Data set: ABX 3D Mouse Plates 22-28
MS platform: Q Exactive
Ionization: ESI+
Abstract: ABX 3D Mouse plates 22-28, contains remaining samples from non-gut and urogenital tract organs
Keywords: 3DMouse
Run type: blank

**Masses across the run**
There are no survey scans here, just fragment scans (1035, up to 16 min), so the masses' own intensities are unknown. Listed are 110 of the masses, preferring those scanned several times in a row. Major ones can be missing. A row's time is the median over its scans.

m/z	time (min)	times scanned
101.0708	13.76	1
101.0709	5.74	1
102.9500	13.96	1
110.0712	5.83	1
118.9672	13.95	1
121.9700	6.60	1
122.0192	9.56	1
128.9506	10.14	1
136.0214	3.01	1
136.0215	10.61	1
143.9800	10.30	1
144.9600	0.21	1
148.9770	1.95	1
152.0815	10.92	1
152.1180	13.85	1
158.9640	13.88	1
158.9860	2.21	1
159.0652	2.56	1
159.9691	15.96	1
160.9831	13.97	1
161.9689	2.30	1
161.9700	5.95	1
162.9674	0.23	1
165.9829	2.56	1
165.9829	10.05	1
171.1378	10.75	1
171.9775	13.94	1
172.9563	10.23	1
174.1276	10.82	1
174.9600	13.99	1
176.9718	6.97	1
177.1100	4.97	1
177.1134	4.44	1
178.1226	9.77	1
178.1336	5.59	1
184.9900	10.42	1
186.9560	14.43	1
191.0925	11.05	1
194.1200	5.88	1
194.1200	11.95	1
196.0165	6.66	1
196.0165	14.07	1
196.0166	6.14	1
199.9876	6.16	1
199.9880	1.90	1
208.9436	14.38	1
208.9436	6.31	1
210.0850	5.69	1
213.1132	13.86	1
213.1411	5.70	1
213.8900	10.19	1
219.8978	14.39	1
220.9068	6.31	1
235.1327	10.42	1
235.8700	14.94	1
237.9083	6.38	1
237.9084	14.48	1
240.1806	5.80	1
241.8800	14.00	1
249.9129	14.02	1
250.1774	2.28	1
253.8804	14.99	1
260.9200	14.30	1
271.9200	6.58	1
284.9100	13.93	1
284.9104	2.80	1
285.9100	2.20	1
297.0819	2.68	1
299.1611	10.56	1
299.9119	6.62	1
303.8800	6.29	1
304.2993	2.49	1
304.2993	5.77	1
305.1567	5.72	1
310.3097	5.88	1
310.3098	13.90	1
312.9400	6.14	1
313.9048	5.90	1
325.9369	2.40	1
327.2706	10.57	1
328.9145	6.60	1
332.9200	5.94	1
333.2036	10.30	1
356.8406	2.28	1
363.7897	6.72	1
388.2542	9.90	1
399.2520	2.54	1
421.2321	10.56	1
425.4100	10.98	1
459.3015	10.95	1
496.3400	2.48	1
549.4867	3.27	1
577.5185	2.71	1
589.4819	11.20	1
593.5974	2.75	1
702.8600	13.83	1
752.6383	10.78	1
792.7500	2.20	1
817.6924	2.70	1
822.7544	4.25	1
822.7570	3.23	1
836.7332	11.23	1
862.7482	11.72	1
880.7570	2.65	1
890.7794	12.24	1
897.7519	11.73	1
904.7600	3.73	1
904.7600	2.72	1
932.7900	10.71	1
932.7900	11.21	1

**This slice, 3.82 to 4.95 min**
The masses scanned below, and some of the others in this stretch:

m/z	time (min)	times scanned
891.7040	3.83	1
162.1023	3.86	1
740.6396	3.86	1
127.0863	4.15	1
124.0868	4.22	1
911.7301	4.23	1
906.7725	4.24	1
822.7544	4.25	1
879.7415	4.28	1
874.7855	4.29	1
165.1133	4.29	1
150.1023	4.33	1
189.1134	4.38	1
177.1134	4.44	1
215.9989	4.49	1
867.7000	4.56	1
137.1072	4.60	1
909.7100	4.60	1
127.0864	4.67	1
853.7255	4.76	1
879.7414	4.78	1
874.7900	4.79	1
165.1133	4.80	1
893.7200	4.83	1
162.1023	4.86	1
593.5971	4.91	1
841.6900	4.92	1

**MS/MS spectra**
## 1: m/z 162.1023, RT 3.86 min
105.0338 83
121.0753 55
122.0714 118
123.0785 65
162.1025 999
Composition C9H12N3+; not identified further. (p = 0.97).
Peak formulas, by exact mass: 162.1025 = C9H12N3+ (precursor); 123.0785 = C6H9N3+•; 122.0714 = C6H8N3+ loss of C3H4; 121.0753 = C7H9N2+ loss of C2H3N

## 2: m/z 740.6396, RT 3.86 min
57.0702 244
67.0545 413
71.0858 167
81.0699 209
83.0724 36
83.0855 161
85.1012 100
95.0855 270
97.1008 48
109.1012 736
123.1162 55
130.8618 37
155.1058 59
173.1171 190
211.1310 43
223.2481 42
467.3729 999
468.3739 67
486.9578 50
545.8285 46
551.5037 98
Ion formula probably C44H86NO7+.
Peak formulas, by exact mass: 551.5037 = C35H67O4+; 467.3729 = C28H51O5+; 173.1171 = C9H17O3+; 155.1058 = C9H15O2+; 123.1162 = C9H15+; 109.1012 = C8H13+; 97.1008 = C7H13+; 95.0855 = C7H11+; 85.1012 = C6H13+; 83.0855 = C6H11+; 81.0699 = C6H9+; 71.0858 = C5H11+; 67.0545 = C5H7+; 57.0702 = C4H9+

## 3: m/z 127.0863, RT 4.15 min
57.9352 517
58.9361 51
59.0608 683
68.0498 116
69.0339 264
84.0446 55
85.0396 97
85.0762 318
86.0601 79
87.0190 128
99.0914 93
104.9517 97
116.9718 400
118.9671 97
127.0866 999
C6H11N2O+; most likely C6H10N2O as [M+H]+. No structure assigned. (p = 0.92).
Candidates for C6H10N2O [M+H]+, with the chance of each: 2,4-dimethyl-4,5-dihydro-1H-pyrimidin-6-one, CC1=NC(C)CC(=O)N1, p=31%; 2-methyl-1,4,5,6-tetrahydro-1,3-diazepin-7-one, CC1=NCCCC(=O)N1, p=3%; not listed, p=66%
Peak formulas, by exact mass: 127.0866 = C6H11N2O+ (precursor); 99.0914 = C5H11N2+ loss of CO; 86.0601 = C4H8NO+ loss of C2H3N; 85.0762 = C4H9N2+ loss of C2H2O; 85.0396 = C3H5N2O+ loss of C3H6; 84.0446 = C4H6NO+ loss of C2H5N; 69.0339 = C4H5O+ loss of C2H6N2; 68.0498 = C4H6N+ loss of C2H5NO; 59.0608 = C2H7N2+ loss of C4H4O

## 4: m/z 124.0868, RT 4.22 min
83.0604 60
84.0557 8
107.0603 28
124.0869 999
Composition C6H10N3+; not identified further. (p = 1.00).
Peak formulas, by exact mass: 124.0869 = C6H10N3+ (precursor); 107.0603 = C6H7N2+ loss of NH3; 84.0557 = C3H6N3+ loss of C3H4; 83.0604 = C4H7N2+ loss of C2H3N

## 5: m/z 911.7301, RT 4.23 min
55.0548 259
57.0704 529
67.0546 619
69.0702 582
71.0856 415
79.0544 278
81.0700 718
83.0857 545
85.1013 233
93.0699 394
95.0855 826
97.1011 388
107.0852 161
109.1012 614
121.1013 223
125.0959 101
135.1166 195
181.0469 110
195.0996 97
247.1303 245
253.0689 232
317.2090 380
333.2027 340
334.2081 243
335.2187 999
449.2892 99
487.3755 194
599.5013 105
Ion formula probably C55H100NaO8+. Another ion of the same compound would help confirm this. (p = 0.81).
Peak formulas, by exact mass: 487.3755 = C29H52NaO4+; 335.2187 = C18H32NaO4+; 333.2027 = C18H30NaO4+; 317.2090 = C18H30NaO3+; 253.0689 = C10H14NaO6+; 247.1303 = C13H20NaO3+; 195.0996 = C9H16NaO3+; 181.0469 = C7H10NaO4+; 135.1166 = C10H15+; 125.0959 = C8H13O+; 121.1013 = C9H13+; 109.1012 = C8H13+; 107.0852 = C8H11+; 97.1011 = C7H13+; 95.0855 = C7H11+; 93.0699 = C7H9+; 85.1013 = C6H13+; 83.0857 = C6H11+; 81.0700 = C6H9+; 79.0544 = C6H7+; 71.0856 = C5H11+; 69.0702 = C5H9+; 67.0546 = C5H7+; 57.0704 = C4H9+; 55.0548 = C4H7+

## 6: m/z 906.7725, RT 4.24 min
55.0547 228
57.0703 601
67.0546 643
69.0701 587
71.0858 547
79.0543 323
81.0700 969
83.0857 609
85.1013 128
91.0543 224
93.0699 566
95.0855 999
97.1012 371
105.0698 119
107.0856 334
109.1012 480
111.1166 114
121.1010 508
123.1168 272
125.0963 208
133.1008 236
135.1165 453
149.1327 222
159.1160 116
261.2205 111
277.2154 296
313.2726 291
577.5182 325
Ion formula probably C55H104NO8+.
Peak formulas, by exact mass: 577.5182 = C37H69O4+; 313.2726 = C19H37O3+; 277.2154 = C18H29O2+; 261.2205 = C18H29O+; 159.1160 = C12H15+; 149.1327 = C11H17+; 135.1165 = C10H15+; 133.1008 = C10H13+; 125.0963 = C8H13O+; 123.1168 = C9H15+; 121.1010 = C9H13+; 111.1166 = C8H15+; 109.1012 = C8H13+; 107.0856 = C8H11+; 105.0698 = C8H9+; 97.1012 = C7H13+; 95.0855 = C7H11+; 93.0699 = C7H9+; 91.0543 = C7H7+; 85.1013 = C6H13+; 83.0857 = C6H11+; 81.0700 = C6H9+; 79.0543 = C6H7+; 71.0858 = C5H11+; 69.0701 = C5H9+; 67.0546 = C5H7+; 57.0703 = C4H9+; 55.0547 = C4H7+

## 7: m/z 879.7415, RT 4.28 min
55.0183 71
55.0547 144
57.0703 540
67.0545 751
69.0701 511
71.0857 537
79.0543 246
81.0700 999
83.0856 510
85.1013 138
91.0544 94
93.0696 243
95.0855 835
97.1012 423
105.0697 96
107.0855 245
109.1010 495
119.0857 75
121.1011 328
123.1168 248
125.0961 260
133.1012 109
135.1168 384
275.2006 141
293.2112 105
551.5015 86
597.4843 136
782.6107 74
C55H100NaO6+; most likely C55H100O6 as [M+Na]+. No structure assigned. (p = 0.85). Class: Glycerolipids.
Peak formulas, by exact mass: 597.4843 = C37H66NaO4+; 293.2112 = C18H29O3+; 275.2006 = C18H27O2+; 135.1168 = C10H15+; 133.1012 = C10H13+; 125.0961 = C8H13O+; 123.1168 = C9H15+; 121.1011 = C9H13+; 119.0857 = C9H11+; 109.1010 = C8H13+; 107.0855 = C8H11+; 105.0697 = C8H9+; 97.1012 = C7H13+; 95.0855 = C7H11+; 93.0696 = C7H9+; 91.0544 = C7H7+; 85.1013 = C6H13+; 83.0856 = C6H11+; 81.0700 = C6H9+; 79.0543 = C6H7+; 71.0857 = C5H11+; 69.0701 = C5H9+; 67.0545 = C5H7+; 57.0703 = C4H9+; 55.0547 = C4H7+; 55.0183 = C3H3O+

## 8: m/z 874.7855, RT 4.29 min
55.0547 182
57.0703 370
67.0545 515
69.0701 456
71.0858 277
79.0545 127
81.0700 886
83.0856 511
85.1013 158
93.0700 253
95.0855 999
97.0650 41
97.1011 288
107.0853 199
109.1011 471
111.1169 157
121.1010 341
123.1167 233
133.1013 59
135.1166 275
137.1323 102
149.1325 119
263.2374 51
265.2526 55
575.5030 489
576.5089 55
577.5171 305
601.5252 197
triacylglycerol; TG 52:3; C55H100O6; [M+NH4]+. Only the total of carbons and double bonds is known.
Peak formulas, by exact mass: 577.5171 = C37H69O4+; 575.5030 = C37H67O4+; 265.2526 = C18H33O+; 263.2374 = C18H31O+; 149.1325 = C11H17+; 137.1323 = C10H17+; 135.1166 = C10H15+; 133.1013 = C10H13+; 123.1167 = C9H15+; 121.1010 = C9H13+; 111.1169 = C8H15+; 109.1011 = C8H13+; 107.0853 = C8H11+; 97.1011 = C7H13+; 97.0650 = C6H9O+; 95.0855 = C7H11+; 93.0700 = C7H9+; 85.1013 = C6H13+; 83.0856 = C6H11+; 81.0700 = C6H9+; 79.0545 = C6H7+; 71.0858 = C5H11+; 69.0701 = C5H9+; 67.0545 = C5H7+; 57.0703 = C4H9+; 55.0547 = C4H7+

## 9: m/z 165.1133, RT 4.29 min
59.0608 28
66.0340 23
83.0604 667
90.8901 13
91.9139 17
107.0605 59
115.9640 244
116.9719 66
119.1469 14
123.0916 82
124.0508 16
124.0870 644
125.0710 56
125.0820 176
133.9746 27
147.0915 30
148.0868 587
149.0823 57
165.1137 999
Composition C8H13N4+; not identified further. (p = 1.00).
Peak formulas, by exact mass: 165.1137 = C8H13N4+ (precursor); 149.0823 = C7H9N4+ loss of CH4; 148.0868 = C8H10N3+ loss of NH3; 125.0820 = C5H9N4+ loss of C3H4; 124.0870 = C6H10N3+ loss of C2H3N; 123.0916 = C7H11N2+ loss of CH2N2; 107.0605 = C6H7N2+ loss of C2H6N2; 83.0604 = C4H7N2+ loss of C4H6N2; 59.0608 = C2H7N2+

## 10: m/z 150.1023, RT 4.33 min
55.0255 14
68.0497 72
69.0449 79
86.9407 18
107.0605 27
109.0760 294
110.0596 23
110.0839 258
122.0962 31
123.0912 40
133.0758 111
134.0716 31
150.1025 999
Composition C8H12N3+; not identified further. (p = 1.00).
Peak formulas, by exact mass: 150.1025 = C8H12N3+ (precursor); 134.0716 = C7H8N3+ loss of CH4; 133.0758 = C8H9N2+ loss of NH3; 123.0912 = C7H11N2+ loss of HCN; 109.0760 = C6H9N2+ loss of C2H3N; 107.0605 = C6H7N2+ loss of C2H5N; 69.0449 = C3H5N2+ loss of C5H7N; 68.0497 = C4H6N+ loss of C4H6N2

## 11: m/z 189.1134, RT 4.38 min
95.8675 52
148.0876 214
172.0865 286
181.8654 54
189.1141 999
Composition C10H13N4+; not identified further. (p = 0.97).
Peak formulas, by exact mass: 189.1141 = C10H13N4+ (precursor); 172.0865 = C10H10N3+ loss of NH3; 148.0876 = C8H10N3+ loss of C2H3N

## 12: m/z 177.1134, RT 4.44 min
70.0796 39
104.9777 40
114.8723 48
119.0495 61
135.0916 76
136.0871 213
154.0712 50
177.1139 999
Ion formula probably C9H13N4+. (p = 0.74).
Peak formulas, by exact mass: 177.1139 = C9H13N4+ (precursor); 136.0871 = C7H10N3+ loss of C2H3N; 135.0916 = C8H11N2+ loss of CH2N2

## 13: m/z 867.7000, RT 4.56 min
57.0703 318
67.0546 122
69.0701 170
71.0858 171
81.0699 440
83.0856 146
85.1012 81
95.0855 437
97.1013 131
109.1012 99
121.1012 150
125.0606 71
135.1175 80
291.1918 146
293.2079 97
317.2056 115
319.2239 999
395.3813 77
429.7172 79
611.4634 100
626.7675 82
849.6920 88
C53H96NaO7+; most likely C53H96O7 as [M+Na]+. No structure assigned. (p = 0.92).
Peak formulas, by exact mass: 849.6920 = C53H94NaO6+ loss of H2O; 611.4634 = C37H64NaO5+; 319.2239 = C18H32NaO3+; 293.2079 = C16H30NaO3+; 291.1918 = C16H28NaO3+; 135.1175 = C10H15+; 125.0606 = C7H9O2+; 121.1012 = C9H13+; 109.1012 = C8H13+; 97.1013 = C7H13+; 95.0855 = C7H11+; 85.1012 = C6H13+; 83.0856 = C6H11+; 81.0699 = C6H9+; 71.0858 = C5H11+; 69.0701 = C5H9+; 67.0546 = C5H7+; 57.0703 = C4H9+

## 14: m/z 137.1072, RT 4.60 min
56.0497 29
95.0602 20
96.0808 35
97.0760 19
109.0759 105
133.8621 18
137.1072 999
Composition C8H13N2+; not identified further. (p = 1.00).
Peak formulas, by exact mass: 137.1072 = C8H13N2+ (precursor); 109.0759 = C6H9N2+ loss of C2H4; 97.0760 = C5H9N2+ loss of C3H4; 96.0808 = C6H10N+ loss of C2H3N; 95.0602 = C5H7N2+ loss of C3H6; 56.0497 = C3H6N+ loss of C5H7N

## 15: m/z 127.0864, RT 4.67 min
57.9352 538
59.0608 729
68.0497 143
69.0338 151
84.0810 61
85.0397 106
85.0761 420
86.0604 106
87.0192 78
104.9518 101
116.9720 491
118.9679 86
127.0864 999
C6H11N2O+; most likely C6H10N2O as [M+H]+. No structure assigned. (p = 0.92).
Candidates for C6H10N2O [M+H]+, with the chance of each: 2,4-dimethyl-4,5-dihydro-1H-pyrimidin-6-one, CC1=NC(C)CC(=O)N1, p=31%; 2-methyl-1,4,5,6-tetrahydro-1,3-diazepin-7-one, CC1=NCCCC(=O)N1, p=3%; not listed, p=66%
Peak formulas, by exact mass: 127.0864 = C6H11N2O+ (precursor); 86.0604 = C4H8NO+ loss of C2H3N; 85.0761 = C4H9N2+ loss of C2H2O; 85.0397 = C3H5N2O+ loss of C3H6; 84.0810 = C5H10N+ loss of HNCO; 69.0338 = C4H5O+ loss of C2H6N2; 68.0497 = C4H6N+ loss of C2H5NO; 59.0608 = C2H7N2+ loss of C4H4O

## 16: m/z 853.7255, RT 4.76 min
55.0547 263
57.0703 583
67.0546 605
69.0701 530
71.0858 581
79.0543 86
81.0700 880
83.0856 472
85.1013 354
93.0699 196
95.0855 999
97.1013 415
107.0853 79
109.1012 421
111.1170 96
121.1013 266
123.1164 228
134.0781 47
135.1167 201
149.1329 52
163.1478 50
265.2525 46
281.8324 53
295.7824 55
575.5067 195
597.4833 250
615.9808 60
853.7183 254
C53H98NaO6+; most likely C53H98O6 as [M+Na]+. No structure assigned. (p = 0.73). Class: Glycerolipids.
Peak formulas, by exact mass: 853.7183 = C53H98NaO6+ (precursor); 597.4833 = C37H66NaO4+; 265.2525 = C18H33O+; 163.1478 = C12H19+; 149.1329 = C11H17+; 135.1167 = C10H15+; 123.1164 = C9H15+; 121.1013 = C9H13+; 111.1170 = C8H15+; 109.1012 = C8H13+; 107.0853 = C8H11+; 97.1013 = C7H13+; 95.0855 = C7H11+; 93.0699 = C7H9+; 85.1013 = C6H13+; 83.0856 = C6H11+; 81.0700 = C6H9+; 79.0543 = C6H7+; 71.0858 = C5H11+; 69.0701 = C5H9+; 67.0546 = C5H7+; 57.0703 = C4H9+; 55.0547 = C4H7+

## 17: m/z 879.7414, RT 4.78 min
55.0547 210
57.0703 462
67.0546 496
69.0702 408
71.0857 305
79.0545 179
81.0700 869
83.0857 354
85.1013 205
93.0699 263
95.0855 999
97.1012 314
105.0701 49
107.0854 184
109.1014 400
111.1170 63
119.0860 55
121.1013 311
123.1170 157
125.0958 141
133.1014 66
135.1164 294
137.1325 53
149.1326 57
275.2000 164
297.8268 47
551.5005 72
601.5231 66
C55H100NaO6+; most likely C55H100O6 as [M+Na]+. No structure assigned. (p = 0.86). Class: Glycerolipids.
Peak formulas, by exact mass: 275.2000 = C18H27O2+; 149.1326 = C11H17+; 137.1325 = C10H17+; 135.1164 = C10H15+; 133.1014 = C10H13+; 125.0958 = C8H13O+; 123.1170 = C9H15+; 121.1013 = C9H13+; 119.0860 = C9H11+; 111.1170 = C8H15+; 109.1014 = C8H13+; 107.0854 = C8H11+; 105.0701 = C8H9+; 97.1012 = C7H13+; 95.0855 = C7H11+; 93.0699 = C7H9+; 85.1013 = C6H13+; 83.0857 = C6H11+; 81.0700 = C6H9+; 79.0545 = C6H7+; 71.0857 = C5H11+; 69.0702 = C5H9+; 67.0546 = C5H7+; 57.0703 = C4H9+; 55.0547 = C4H7+

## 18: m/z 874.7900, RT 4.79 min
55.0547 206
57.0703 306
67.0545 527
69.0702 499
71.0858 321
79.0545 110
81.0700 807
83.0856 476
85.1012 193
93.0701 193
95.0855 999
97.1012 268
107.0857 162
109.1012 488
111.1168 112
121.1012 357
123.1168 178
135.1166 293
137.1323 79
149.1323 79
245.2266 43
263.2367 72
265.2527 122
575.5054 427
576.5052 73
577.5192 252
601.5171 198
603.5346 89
[M+NH4]+ of TG 52:3, C55H100O6 (rule-based lipid annotation). Only the total of carbons and double bonds is known.
Peak formulas, by exact mass: 603.5346 = C39H71O4+; 601.5171 = C39H69O4+; 577.5192 = C37H69O4+; 575.5054 = C37H67O4+; 265.2527 = C18H33O+; 263.2367 = C18H31O+; 245.2266 = C18H29+; 149.1323 = C11H17+; 137.1323 = C10H17+; 135.1166 = C10H15+; 123.1168 = C9H15+; 121.1012 = C9H13+; 111.1168 = C8H15+; 109.1012 = C8H13+; 107.0857 = C8H11+; 97.1012 = C7H13+; 95.0855 = C7H11+; 93.0701 = C7H9+; 85.1012 = C6H13+; 83.0856 = C6H11+; 81.0700 = C6H9+; 79.0545 = C6H7+; 71.0858 = C5H11+; 69.0702 = C5H9+; 67.0545 = C5H7+; 57.0703 = C4H9+; 55.0547 = C4H7+

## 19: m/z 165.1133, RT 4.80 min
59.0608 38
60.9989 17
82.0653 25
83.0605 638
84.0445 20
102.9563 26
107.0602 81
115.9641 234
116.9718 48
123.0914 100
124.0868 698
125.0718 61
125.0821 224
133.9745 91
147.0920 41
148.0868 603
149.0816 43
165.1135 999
Composition C8H13N4+; not identified further. (p = 1.00).
Peak formulas, by exact mass: 165.1135 = C8H13N4+ (precursor); 149.0816 = C7H9N4+ loss of CH4; 148.0868 = C8H10N3+ loss of NH3; 125.0821 = C5H9N4+ loss of C3H4; 124.0868 = C6H10N3+ loss of C2H3N; 123.0914 = C7H11N2+ loss of CH2N2; 107.0602 = C6H7N2+ loss of C2H6N2; 83.0605 = C4H7N2+ loss of C4H6N2; 59.0608 = C2H7N2+

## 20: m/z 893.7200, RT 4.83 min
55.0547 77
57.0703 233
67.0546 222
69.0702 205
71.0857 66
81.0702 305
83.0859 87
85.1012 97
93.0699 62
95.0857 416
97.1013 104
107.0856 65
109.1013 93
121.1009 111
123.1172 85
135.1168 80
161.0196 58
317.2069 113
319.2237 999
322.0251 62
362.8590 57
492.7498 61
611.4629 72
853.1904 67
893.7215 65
C55H98NaO7+; most likely C55H98O7 as [M+Na]+. No structure assigned. (p = 0.93). Class: Glycerolipids.
Peak formulas, by exact mass: 893.7215 = C55H98NaO7+ (precursor); 611.4629 = C37H64NaO5+; 319.2237 = C18H32NaO3+; 135.1168 = C10H15+; 123.1172 = C9H15+; 121.1009 = C9H13+; 109.1013 = C8H13+; 107.0856 = C8H11+; 97.1013 = C7H13+; 95.0857 = C7H11+; 93.0699 = C7H9+; 85.1012 = C6H13+; 83.0859 = C6H11+; 81.0702 = C6H9+; 71.0857 = C5H11+; 69.0702 = C5H9+; 67.0546 = C5H7+; 57.0703 = C4H9+; 55.0547 = C4H7+

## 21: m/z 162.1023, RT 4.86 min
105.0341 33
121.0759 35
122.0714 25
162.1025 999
Composition C9H12N3+; not identified further. (p = 0.99).
Peak formulas, by exact mass: 162.1025 = C9H12N3+ (precursor); 122.0714 = C6H8N3+ loss of C3H4; 121.0759 = C7H9N2+ loss of C2H3N

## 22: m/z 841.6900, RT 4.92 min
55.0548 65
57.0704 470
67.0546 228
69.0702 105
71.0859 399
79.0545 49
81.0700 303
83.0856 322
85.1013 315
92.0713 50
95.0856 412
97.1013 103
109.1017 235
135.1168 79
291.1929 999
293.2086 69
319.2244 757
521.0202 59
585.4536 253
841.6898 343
Small ions: 135.1168 C10H15+, 109.1017 C8H13+, 97.1013 C7H13+, 95.0856 C7H11+, 92.0713 C3H10NO2+, 85.1013 C6H13+, 83.0856 C6H11+, 81.0700 C6H9+, 71.0859 C5H11+, 69.0702 C5H9+, 67.0546 C5H7+, 57.0704 C4H9+, 55.0548 C4H7+.

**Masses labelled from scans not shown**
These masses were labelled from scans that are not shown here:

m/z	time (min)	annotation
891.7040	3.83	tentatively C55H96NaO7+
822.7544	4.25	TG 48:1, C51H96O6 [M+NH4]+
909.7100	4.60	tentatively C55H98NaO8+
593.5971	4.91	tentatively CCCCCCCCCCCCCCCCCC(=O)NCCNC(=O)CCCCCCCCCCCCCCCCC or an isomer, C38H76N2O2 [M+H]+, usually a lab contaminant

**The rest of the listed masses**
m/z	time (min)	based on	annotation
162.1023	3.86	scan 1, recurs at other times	C9H12N3+ (perhaps background, or a peak's tail)
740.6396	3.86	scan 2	tentatively C44H86NO7+
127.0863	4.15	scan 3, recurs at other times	probably C6H10N2O [M+H]+ (perhaps background, or a peak's tail)
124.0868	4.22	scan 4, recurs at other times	C6H10N3+ (perhaps background, or a peak's tail)
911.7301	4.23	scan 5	tentatively C55H100NaO8+
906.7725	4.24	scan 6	tentatively C55H104NO8+
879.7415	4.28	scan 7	probably C55H100O6 [M+Na]+
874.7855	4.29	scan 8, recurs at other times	TG 52:3, C55H100O6 [M+NH4]+ (perhaps background, or a peak's tail)
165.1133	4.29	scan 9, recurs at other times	C8H13N4+ (perhaps background, or a peak's tail)
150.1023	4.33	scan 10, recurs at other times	C8H12N3+ (perhaps background, or a peak's tail)
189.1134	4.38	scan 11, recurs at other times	C10H13N4+ (perhaps background, or a peak's tail)
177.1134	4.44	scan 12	tentatively C9H13N4+
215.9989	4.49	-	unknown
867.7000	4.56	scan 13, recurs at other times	probably C53H96O7 [M+Na]+ (perhaps background, or a peak's tail)
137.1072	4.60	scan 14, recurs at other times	C8H13N2+ (perhaps background, or a peak's tail)
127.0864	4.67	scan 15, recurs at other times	probably C6H10N2O [M+H]+ (perhaps background, or a peak's tail)
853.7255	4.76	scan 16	probably C53H98O6 [M+Na]+
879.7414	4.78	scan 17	probably C55H100O6 [M+Na]+
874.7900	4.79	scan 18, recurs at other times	TG 52:3, C55H100O6 [M+NH4]+ (perhaps background, or a peak's tail)
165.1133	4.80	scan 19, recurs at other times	C8H13N4+ (perhaps background, or a peak's tail)
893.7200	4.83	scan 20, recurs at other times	probably C55H98O7 [M+Na]+ (perhaps background, or a peak's tail)
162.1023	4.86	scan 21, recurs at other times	C9H12N3+ (perhaps background, or a peak's tail)
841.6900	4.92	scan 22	unknown